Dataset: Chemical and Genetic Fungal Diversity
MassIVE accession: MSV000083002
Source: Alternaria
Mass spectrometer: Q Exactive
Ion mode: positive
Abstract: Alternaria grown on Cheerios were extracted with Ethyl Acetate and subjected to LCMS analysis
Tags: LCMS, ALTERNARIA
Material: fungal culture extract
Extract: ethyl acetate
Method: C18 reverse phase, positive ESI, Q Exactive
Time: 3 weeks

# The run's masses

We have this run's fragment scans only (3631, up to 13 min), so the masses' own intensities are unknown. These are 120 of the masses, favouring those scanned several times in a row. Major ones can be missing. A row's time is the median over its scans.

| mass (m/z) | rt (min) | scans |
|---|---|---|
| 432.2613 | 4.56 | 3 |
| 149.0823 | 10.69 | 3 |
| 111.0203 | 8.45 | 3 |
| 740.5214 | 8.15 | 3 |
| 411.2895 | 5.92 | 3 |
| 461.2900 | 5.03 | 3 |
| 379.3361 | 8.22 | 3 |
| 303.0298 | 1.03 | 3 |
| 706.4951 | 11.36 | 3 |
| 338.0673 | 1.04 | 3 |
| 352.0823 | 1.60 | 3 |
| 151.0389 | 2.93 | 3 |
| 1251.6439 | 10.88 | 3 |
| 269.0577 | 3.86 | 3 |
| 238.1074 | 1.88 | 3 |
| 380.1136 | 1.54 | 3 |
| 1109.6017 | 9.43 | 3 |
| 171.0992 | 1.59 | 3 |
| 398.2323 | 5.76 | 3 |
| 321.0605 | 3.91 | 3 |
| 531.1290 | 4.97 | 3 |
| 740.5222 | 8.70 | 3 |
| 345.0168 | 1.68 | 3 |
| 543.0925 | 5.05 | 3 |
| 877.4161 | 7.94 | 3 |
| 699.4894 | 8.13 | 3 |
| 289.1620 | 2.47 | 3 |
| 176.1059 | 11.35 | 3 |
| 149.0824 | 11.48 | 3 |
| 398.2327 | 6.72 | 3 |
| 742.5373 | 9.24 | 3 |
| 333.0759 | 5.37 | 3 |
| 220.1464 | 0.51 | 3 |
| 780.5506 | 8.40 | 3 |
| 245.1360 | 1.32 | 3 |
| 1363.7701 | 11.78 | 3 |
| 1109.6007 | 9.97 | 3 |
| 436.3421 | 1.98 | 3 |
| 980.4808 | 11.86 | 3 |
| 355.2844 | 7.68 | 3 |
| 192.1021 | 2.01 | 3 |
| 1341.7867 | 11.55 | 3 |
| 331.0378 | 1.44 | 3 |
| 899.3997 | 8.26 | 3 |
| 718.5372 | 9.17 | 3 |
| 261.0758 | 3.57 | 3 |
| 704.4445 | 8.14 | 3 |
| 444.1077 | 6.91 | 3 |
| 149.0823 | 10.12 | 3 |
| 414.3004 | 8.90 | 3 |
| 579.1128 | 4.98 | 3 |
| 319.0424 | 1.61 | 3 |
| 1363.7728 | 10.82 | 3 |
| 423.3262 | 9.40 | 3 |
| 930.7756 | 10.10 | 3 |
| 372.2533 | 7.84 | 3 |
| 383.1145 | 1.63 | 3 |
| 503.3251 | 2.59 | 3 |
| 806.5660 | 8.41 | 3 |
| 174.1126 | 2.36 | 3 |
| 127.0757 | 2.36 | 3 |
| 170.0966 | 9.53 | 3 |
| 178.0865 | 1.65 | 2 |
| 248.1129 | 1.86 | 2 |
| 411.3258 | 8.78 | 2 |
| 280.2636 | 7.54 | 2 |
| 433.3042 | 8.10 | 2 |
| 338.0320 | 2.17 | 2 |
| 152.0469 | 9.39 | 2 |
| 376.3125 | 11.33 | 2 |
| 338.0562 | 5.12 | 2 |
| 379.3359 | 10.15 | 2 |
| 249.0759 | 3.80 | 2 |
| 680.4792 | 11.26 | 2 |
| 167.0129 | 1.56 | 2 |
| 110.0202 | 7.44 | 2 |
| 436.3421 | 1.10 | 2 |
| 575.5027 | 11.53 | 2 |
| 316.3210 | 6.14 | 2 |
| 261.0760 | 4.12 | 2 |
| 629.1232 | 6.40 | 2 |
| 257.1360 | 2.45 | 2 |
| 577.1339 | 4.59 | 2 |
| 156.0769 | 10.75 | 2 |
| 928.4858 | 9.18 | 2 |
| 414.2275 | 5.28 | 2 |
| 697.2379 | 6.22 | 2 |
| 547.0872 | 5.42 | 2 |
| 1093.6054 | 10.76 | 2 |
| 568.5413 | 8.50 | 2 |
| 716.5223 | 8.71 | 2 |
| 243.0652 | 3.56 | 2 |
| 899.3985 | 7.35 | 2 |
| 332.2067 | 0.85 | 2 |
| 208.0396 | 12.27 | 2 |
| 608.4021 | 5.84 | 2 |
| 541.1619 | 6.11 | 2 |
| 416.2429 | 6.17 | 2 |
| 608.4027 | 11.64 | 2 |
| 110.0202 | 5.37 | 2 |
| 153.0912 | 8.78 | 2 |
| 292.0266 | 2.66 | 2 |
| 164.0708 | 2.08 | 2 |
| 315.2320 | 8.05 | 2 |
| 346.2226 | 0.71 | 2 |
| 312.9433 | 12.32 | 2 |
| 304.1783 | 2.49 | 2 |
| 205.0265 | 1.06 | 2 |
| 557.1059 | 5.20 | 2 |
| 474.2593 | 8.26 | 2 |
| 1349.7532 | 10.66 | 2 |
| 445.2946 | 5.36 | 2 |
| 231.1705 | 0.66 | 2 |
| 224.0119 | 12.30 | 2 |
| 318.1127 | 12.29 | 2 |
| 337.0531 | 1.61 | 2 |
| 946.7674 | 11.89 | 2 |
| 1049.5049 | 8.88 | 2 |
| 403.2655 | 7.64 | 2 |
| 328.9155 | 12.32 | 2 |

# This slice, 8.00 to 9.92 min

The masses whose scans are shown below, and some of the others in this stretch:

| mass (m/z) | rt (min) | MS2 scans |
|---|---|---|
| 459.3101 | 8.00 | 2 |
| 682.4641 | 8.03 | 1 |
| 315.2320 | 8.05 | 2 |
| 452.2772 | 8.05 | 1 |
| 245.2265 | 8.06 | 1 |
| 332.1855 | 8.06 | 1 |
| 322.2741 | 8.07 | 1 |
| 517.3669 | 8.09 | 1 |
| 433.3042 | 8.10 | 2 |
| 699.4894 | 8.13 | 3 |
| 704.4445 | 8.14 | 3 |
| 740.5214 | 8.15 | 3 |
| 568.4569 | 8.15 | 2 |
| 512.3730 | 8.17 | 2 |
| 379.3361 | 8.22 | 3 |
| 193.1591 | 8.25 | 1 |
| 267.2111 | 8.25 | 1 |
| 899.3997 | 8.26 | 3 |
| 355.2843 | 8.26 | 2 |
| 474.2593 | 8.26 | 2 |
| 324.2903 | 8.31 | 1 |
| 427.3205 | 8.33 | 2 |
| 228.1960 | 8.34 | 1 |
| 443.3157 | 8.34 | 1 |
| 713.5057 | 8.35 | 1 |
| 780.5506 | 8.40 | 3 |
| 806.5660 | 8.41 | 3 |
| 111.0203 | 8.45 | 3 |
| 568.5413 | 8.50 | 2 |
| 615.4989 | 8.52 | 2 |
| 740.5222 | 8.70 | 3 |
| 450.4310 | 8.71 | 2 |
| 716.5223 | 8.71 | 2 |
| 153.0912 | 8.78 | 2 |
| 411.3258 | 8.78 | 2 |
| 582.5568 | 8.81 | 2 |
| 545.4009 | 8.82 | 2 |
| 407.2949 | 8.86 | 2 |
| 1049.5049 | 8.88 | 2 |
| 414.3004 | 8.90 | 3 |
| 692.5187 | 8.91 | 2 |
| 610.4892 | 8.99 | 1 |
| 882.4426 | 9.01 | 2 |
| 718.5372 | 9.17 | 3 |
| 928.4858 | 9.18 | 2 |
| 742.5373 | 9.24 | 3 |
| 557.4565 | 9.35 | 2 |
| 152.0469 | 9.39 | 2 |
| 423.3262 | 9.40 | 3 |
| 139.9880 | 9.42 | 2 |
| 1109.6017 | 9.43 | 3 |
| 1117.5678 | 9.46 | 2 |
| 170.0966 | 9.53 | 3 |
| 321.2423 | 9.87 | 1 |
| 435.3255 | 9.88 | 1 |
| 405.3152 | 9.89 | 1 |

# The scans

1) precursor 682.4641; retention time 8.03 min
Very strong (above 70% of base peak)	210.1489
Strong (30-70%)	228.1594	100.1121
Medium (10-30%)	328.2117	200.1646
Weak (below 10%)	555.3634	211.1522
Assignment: [M+H]+, C36H63N3O9, O=C1C(C(C)C)OC(=O)C(C(C)CC)N(C)C(=O)C(C(C)C)OC(=O)C(C(C)CC)N(C)C(=O)C(C(C)C)OC(=O)C(C(C)CC)N1C, Enniatin A [level 2] Stereochemistry is not determined. Belongs to Peptidomimetics.
Peak assignments: m/z 555.3634 C29H51N2O8+; m/z 328.2117 C17H30NO5+; m/z 228.1594 C12H22NO3+; m/z 210.1489 C12H20NO2+; m/z 200.1646 C11H22NO2+; m/z 100.1121 C6H14N+

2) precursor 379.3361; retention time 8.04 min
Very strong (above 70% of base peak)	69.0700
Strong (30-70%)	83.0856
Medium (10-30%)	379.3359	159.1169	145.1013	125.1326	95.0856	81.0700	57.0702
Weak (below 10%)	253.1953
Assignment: The ion is C28H43+. Likely class: Steroids and steroid derivatives.
Possible structures (probability): 0.26 Ergosterol, CC(C)C(C)C=CC(C)C1CCC2C3=CC=C4CC(O)CCC4(C)C3CCC21C as [M+H-H2O]+; 0.08 CC(C)C(C)C=CC(C)C1CCC2C3C(O)C=C4CC(O)CCC4(C)C3CCC12C as [M+H-2H2O]+; 0.04 CC1=C(C=CC2=CCCC3(C)C2CCC3C(C)C=CC(C)C(C)C)CC(O)CC1 as [M+H-H2O]+; 0.03 ergosta-7,22-diene-3beta,6beta-diol, CC(C)C(C)C=CC(C)C1CCC2C3=CC(O)C4CC(O)CCC4(C)C3CCC21C as [M+H-2H2O]+; 0.59 something else
Peak assignments: m/z 379.3359 C28H43+ precursor; m/z 253.1953 C19H25+; m/z 159.1169 C12H15+; m/z 145.1013 C11H13+; m/z 125.1326 C9H17+; m/z 95.0856 C7H11+; m/z 83.0856 C6H11+; m/z 81.0700 C6H9+; m/z 69.0700 C5H9+; m/z 57.0702 C4H9+

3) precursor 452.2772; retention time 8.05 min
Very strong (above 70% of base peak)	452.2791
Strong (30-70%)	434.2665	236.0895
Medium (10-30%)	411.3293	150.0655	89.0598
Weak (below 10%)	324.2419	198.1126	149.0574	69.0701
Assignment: Likely formula C26H39NO4 ([M+Na]+, ion C26H39NNaO4+).
Peak assignments: m/z 452.2791 C26H39NNaO4+ precursor; m/z 434.2665 C26H37NNaO3+; m/z 324.2419 C21H33NaO+•; m/z 236.0895 C10H15NNaO4+; m/z 198.1126 C10H16NO3+; m/z 149.0574 C7H10NaO2+; m/z 69.0701 C5H9+

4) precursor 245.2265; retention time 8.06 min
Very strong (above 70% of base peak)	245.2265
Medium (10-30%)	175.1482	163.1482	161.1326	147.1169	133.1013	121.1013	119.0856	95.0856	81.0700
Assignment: The ion is C18H29+.
Peak assignments: m/z 245.2265 C18H29+ precursor; m/z 175.1482 C13H19+; m/z 163.1482 C12H19+; m/z 161.1326 C12H17+; m/z 147.1169 C11H15+; m/z 133.1013 C10H13+; m/z 121.1013 C9H13+; m/z 119.0856 C9H11+; m/z 95.0856 C7H11+; m/z 81.0700 C6H9+

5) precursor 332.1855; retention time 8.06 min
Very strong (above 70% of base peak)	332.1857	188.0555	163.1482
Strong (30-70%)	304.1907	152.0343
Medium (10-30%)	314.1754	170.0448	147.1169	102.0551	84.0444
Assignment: The ion is C19H26NO4+.
Peak assignments: m/z 332.1857 C19H26NO4+ precursor; m/z 314.1754 C19H24NO3+; m/z 304.1907 C18H26NO3+; m/z 170.0448 C7H8NO4+; m/z 163.1482 C12H19+; m/z 152.0343 C7H6NO3+; m/z 147.1169 C11H15+; m/z 102.0551 C4H8NO2+; m/z 84.0444 C4H6NO+

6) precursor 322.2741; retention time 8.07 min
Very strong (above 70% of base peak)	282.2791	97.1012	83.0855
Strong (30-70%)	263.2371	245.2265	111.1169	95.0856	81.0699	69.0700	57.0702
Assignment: The ion is C20H36NO2+.
Peak assignments: m/z 263.2371 C18H31O+; m/z 245.2265 C18H29+; m/z 111.1169 C8H15+; m/z 97.1012 C7H13+; m/z 95.0856 C7H11+; m/z 83.0855 C6H11+; m/z 81.0699 C6H9+; m/z 69.0700 C5H9+; m/z 57.0702 C4H9+

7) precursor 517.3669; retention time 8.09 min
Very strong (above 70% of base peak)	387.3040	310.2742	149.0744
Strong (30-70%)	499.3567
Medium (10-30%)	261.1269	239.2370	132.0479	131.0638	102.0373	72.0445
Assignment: Likely formula C27H52N2O5S ([M+H]+, ion C27H53N2O5S+). Likely class: Fatty Acyls.
Possible structures for C27H52N2O5S [M+H]+ (probability): 0.14 CCCCCCCCCCCCCCCC(=O)SCCNC(=O)CCNC(=O)C(O)C(C)(C)CO (in silico); 0.03 CC(C)CCCCCCCCCCCCC(=O)SCCNC(=O)CCNC(=O)C(O)C(C)(C)CO (in silico); 0.83 something else
Peak assignments: m/z 499.3567 C27H51N2O4S+; m/z 387.3040 C21H43N2O2S+; m/z 310.2742 C19H36NO2+; m/z 239.2370 C16H31O+; m/z 149.0744 C5H13N2OS+; m/z 132.0479 C5H10NOS+; m/z 131.0638 C5H11N2S+; m/z 102.0373 C4H8NS+; m/z 72.0445 C3H6NO+

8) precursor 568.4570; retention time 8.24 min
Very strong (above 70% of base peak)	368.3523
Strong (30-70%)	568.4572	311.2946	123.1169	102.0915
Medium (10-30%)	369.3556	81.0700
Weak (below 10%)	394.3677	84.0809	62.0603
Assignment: Likely formula C33H61NO6 ([M+H]+, ion C33H62NO6+). Likely class: Fatty Acyls.
Possible structures for C33H61NO6 [M+H]+ (probability): 0.22 CCCCCCCCCCCCCCCCCC(=O)OCCN1C(C)(C)CC(OC(=O)CCC(=O)O)CC1(C)C (in silico); 0.78 something else
Peak assignments: m/z 568.4572 C33H62NO6+ precursor; m/z 394.3677 C25H48NO2+; m/z 368.3523 C23H46NO2+; m/z 311.2946 C20H39O2+; m/z 123.1169 C9H15+; m/z 102.0915 C5H12NO+; m/z 84.0809 C5H10N+; m/z 81.0700 C6H9+; m/z 62.0603 C2H8NO+

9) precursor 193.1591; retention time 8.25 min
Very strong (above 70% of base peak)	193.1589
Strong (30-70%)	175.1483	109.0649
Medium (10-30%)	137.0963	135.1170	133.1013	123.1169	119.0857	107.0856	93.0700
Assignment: The ion is C13H21O+.
Possible structures for C13H20O [M+H]+ (probability): 0.39 Ionone, CC(=O)C=CC1C(C)=CCCC1(C)C; 0.10 pseudoionone, CC(=O)C=CC=C(C)CCC=C(C)C; 0.04 7-methyl-4-propan-2-yl-1,3,3a,4,5,7a-hexahydroinden-2-one, CC1=CCC(C(C)C)C2CC(=O)CC12; 0.47 something else
Peak assignments: m/z 193.1589 C13H21O+ precursor; m/z 175.1483 C13H19+; m/z 137.0963 C9H13O+; m/z 135.1170 C10H15+; m/z 133.1013 C10H13+; m/z 123.1169 C9H15+; m/z 119.0857 C9H11+; m/z 109.0649 C7H9O+; m/z 107.0856 C8H11+; m/z 93.0700 C7H9+

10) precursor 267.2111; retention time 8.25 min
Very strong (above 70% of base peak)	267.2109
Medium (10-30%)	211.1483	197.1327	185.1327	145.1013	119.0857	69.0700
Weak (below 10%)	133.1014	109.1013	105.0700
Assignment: The ion is C20H27+.
Peak assignments: m/z 267.2109 C20H27+ precursor; m/z 211.1483 C16H19+; m/z 197.1327 C15H17+; m/z 185.1327 C14H17+; m/z 145.1013 C11H13+; m/z 133.1014 C10H13+; m/z 119.0857 C9H11+; m/z 109.1013 C8H13+; m/z 105.0700 C8H9+; m/z 69.0700 C5H9+

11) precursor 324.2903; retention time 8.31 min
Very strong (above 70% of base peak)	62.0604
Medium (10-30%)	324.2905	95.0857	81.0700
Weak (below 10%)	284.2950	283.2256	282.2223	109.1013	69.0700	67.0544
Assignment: Lipid NAE 18:2 (C20H37NO2, [M+H]+); chains and positions are not fixed.
Peak assignments: m/z 324.2905 C20H38NO2+ precursor; m/z 109.1013 C8H13+; m/z 95.0857 C7H11+; m/z 81.0700 C6H9+; m/z 69.0700 C5H9+; m/z 67.0544 C5H7+; m/z 62.0604 C2H8NO+

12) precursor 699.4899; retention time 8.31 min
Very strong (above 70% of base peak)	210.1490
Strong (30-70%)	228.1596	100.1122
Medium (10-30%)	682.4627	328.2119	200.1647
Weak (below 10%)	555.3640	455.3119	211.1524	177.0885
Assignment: [M+NH4]+ of Enniatin A (C36H63N3O9); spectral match. CCC(C)C1C(=O)OC(C(C)C)C(=O)N(C)C(C(C)CC)C(=O)OC(C(C)C)C(=O)N(C)C(C(C)CC)C(=O)OC(C(C)C)C(=O)N1C Isomers are not excluded. Compound class: Organic acids and derivatives > Peptidomimetics.
Peak assignments: m/z 682.4627 C36H64N3O9+; m/z 555.3640 C29H51N2O8+; m/z 455.3119 C24H43N2O6+; m/z 328.2119 C17H30NO5+; m/z 228.1596 C12H22NO3+; m/z 210.1490 C12H20NO2+; m/z 200.1647 C11H22NO2+; m/z 100.1122 C6H14N+

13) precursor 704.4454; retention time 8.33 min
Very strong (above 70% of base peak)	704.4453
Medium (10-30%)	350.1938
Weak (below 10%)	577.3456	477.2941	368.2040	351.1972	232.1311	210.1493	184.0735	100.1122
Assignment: Comes out with scan 12, and together they fit one molecule, C36H63N3O9, as [M+NH4]+ there and [M+Na]+ here. Tentative: Enniatin A (C36H63N3O9, [M+Na]+), CC(C)C1OC(=O)C(C(C)CC)N(C)C(=O)C(C(C)C)OC(=O)C(C(C)CC)N(C)C(=O)C(C(C)C)OC(=O)C(C(C)CC)N(C)C1=O, or a close isomer. Compound class: Organic acids and derivatives / Peptidomimetics.
Peak assignments: m/z 704.4453 C36H63N3NaO9+ precursor; m/z 577.3456 C29H50N2NaO8+; m/z 477.2941 C24H42N2NaO6+; m/z 350.1938 C17H29NNaO5+; m/z 232.1311 C12H19NNaO2+; m/z 210.1493 C12H20NO2+; m/z 100.1122 C6H14N+

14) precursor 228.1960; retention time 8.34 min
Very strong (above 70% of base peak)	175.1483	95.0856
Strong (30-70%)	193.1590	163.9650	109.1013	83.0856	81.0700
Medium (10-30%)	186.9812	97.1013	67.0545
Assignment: The ion is C13H26NO2+. Likely class: Fatty Acyls.
Peak assignments: m/z 193.1590 C13H21O+; m/z 175.1483 C13H19+; m/z 109.1013 C8H13+; m/z 97.1013 C7H13+; m/z 95.0856 C7H11+; m/z 83.0856 C6H11+; m/z 81.0700 C6H9+; m/z 67.0545 C5H7+

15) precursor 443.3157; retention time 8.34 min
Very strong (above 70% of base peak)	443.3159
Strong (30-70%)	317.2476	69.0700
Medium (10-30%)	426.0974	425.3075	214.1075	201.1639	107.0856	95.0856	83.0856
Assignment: The ion is C28H43O4+.
Peak assignments: m/z 443.3159 C28H43O4+ precursor; m/z 317.2476 C21H33O2+; m/z 201.1639 C15H21+; m/z 107.0856 C8H11+; m/z 95.0856 C7H11+; m/z 83.0856 C6H11+; m/z 69.0700 C5H9+

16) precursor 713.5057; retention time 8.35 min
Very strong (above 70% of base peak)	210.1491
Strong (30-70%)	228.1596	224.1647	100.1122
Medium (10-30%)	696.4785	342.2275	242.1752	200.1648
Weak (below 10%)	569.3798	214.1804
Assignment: Level 3: related to the [M+NH4]+ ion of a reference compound, CCC(C)C1C(=O)OC(C(C)C)C(=O)N(C)C(C(C)C)C(=O)OC(C(C)C)C(=O)N(C)C(C(C)C)C(=O)OC(CC(C)C)C(=O)N1C, with +C2H4 (+28.0313 Da). (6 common, 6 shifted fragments) Formula C37H65N3O9, [M+NH4]+. The scaffold is a hypothesis.
Peak assignments: m/z 696.4785 C37H66N3O9+; m/z 569.3798 C30H53N2O8+; m/z 242.1752 C13H24NO3+; m/z 228.1596 C12H22NO3+; m/z 224.1647 C13H22NO2+; m/z 214.1804 C12H24NO2+; m/z 210.1491 C12H20NO2+; m/z 200.1648 C11H22NO2+; m/z 100.1122 C6H14N+

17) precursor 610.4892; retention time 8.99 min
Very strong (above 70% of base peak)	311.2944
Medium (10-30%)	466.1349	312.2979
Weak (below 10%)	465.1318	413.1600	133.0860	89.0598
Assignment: Likely formula C32H64O9 ([M+NH4]+, ion C32H68NO9+).
Possible structures for C32H64O9 [M+NH4]+ (probability): 0.49 CCCCCCCCCCCCCCCCCC(=O)OCCOCCOCCOCCOCCOCCOCCO; 0.51 something else
Peak assignments: m/z 311.2944 C20H39O2+

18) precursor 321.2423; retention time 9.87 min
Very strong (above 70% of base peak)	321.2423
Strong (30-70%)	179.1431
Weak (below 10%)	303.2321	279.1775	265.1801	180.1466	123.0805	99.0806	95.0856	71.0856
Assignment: A weak lead: FA 20:4;O, C20H32O3, [M+H]+.
Peak assignments: m/z 321.2423 C20H33O3+ precursor; m/z 303.2321 C20H31O2+; m/z 265.1801 C16H25O3+; m/z 179.1431 C12H19O+; m/z 123.0805 C8H11O+; m/z 99.0806 C6H11O+; m/z 95.0856 C7H11+; m/z 71.0856 C5H11+

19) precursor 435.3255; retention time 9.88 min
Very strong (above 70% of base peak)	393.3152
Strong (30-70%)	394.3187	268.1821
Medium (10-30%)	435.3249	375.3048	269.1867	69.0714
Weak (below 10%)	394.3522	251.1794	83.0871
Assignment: Ion formula probably C30H43O2+.
Peak assignments: m/z 435.3249 C30H43O2+ precursor; m/z 393.3152 C28H41O+; m/z 375.3048 C28H39+; m/z 268.1821 C19H24O+•; m/z 251.1794 C19H23+

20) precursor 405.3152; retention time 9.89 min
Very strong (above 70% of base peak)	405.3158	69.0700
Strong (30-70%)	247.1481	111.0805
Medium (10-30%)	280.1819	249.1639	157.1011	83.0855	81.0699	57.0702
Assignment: Ion formula probably C29H41O+. This ion alone may not settle the call.
Peak assignments: m/z 405.3158 C29H41O+ precursor; m/z 280.1819 C20H24O+•; m/z 249.1639 C19H21+; m/z 247.1481 C19H19+; m/z 157.1011 C12H13+; m/z 111.0805 C7H11O+; m/z 83.0855 C6H11+; m/z 81.0699 C6H9+; m/z 69.0700 C5H9+; m/z 57.0702 C4H9+

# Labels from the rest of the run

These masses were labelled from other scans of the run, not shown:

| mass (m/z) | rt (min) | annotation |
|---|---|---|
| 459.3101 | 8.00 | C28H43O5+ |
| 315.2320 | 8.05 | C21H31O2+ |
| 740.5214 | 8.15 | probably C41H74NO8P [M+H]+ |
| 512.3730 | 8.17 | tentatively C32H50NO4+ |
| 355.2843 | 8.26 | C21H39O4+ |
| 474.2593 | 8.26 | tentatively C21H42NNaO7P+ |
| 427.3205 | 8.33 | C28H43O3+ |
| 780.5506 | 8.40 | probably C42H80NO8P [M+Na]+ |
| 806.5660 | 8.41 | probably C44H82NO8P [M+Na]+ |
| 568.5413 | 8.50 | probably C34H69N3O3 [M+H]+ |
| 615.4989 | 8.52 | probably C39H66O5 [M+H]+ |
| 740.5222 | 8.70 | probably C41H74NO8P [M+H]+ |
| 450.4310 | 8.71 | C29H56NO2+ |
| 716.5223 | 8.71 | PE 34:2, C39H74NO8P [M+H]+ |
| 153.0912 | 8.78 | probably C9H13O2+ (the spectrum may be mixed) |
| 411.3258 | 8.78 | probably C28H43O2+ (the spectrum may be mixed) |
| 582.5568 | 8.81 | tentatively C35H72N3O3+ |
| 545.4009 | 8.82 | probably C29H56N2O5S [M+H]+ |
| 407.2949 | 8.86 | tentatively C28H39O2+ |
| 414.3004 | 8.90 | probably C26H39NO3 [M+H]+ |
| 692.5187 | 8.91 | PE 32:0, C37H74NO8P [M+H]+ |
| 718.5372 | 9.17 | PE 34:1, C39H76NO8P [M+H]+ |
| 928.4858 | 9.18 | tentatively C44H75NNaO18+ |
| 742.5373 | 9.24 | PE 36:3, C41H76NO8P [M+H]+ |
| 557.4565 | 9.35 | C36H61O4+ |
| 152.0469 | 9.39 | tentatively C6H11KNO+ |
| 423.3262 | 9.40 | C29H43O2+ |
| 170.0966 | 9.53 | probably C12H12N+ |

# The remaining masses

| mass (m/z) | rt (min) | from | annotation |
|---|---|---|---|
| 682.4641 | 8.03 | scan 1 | putatively Enniatin A or an isomer, C36H63N3O9 [M+H]+ |
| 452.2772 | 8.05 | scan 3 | probably C26H39NO4 [M+Na]+ |
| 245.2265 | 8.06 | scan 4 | C18H29+ |
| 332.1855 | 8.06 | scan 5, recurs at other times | C19H26NO4+ (perhaps background, or a peak's tail) |
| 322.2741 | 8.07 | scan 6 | C20H36NO2+ |
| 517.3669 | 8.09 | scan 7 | probably C27H52N2O5S [M+H]+ |
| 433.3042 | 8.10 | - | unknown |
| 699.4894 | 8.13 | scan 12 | putatively Enniatin A or an isomer, C36H63N3O9 [M+NH4]+ |
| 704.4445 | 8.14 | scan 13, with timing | probably [M+Na]+ of the molecule that gives 699.4894 (putatively Enniatin A or an isomer) |
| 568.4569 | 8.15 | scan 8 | probably C33H61NO6 [M+H]+ |
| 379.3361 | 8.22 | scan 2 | C28H43+ |
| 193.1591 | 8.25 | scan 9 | C13H21O+ |
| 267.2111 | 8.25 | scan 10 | C20H27+ |
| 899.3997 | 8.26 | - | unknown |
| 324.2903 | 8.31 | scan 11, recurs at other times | NAE 18:2, C20H37NO2 [M+H]+ (perhaps background, or a peak's tail) |
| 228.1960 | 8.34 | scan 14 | C13H26NO2+ |
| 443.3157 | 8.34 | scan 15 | C28H43O4+ |
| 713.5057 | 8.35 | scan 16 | probably C37H65N3O9 [M+NH4]+ |
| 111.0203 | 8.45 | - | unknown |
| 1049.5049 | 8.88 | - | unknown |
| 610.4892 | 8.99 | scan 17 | probably C32H64O9 [M+NH4]+ |
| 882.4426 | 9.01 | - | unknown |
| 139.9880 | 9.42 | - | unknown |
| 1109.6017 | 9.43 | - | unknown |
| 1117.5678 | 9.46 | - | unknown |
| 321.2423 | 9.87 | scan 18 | tentatively FA 20:4;O, C20H32O3 [M+H]+ |
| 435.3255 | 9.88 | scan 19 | tentatively C30H43O2+ |
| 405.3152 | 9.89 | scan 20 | tentatively C29H41O+ |

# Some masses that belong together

- At 8.13 min, 2 masses probably come from one molecule, putatively Enniatin A or an isomer (C36H63N3O9): 699.4894 [M+NH4]+ and 704.4445 [M+Na]+.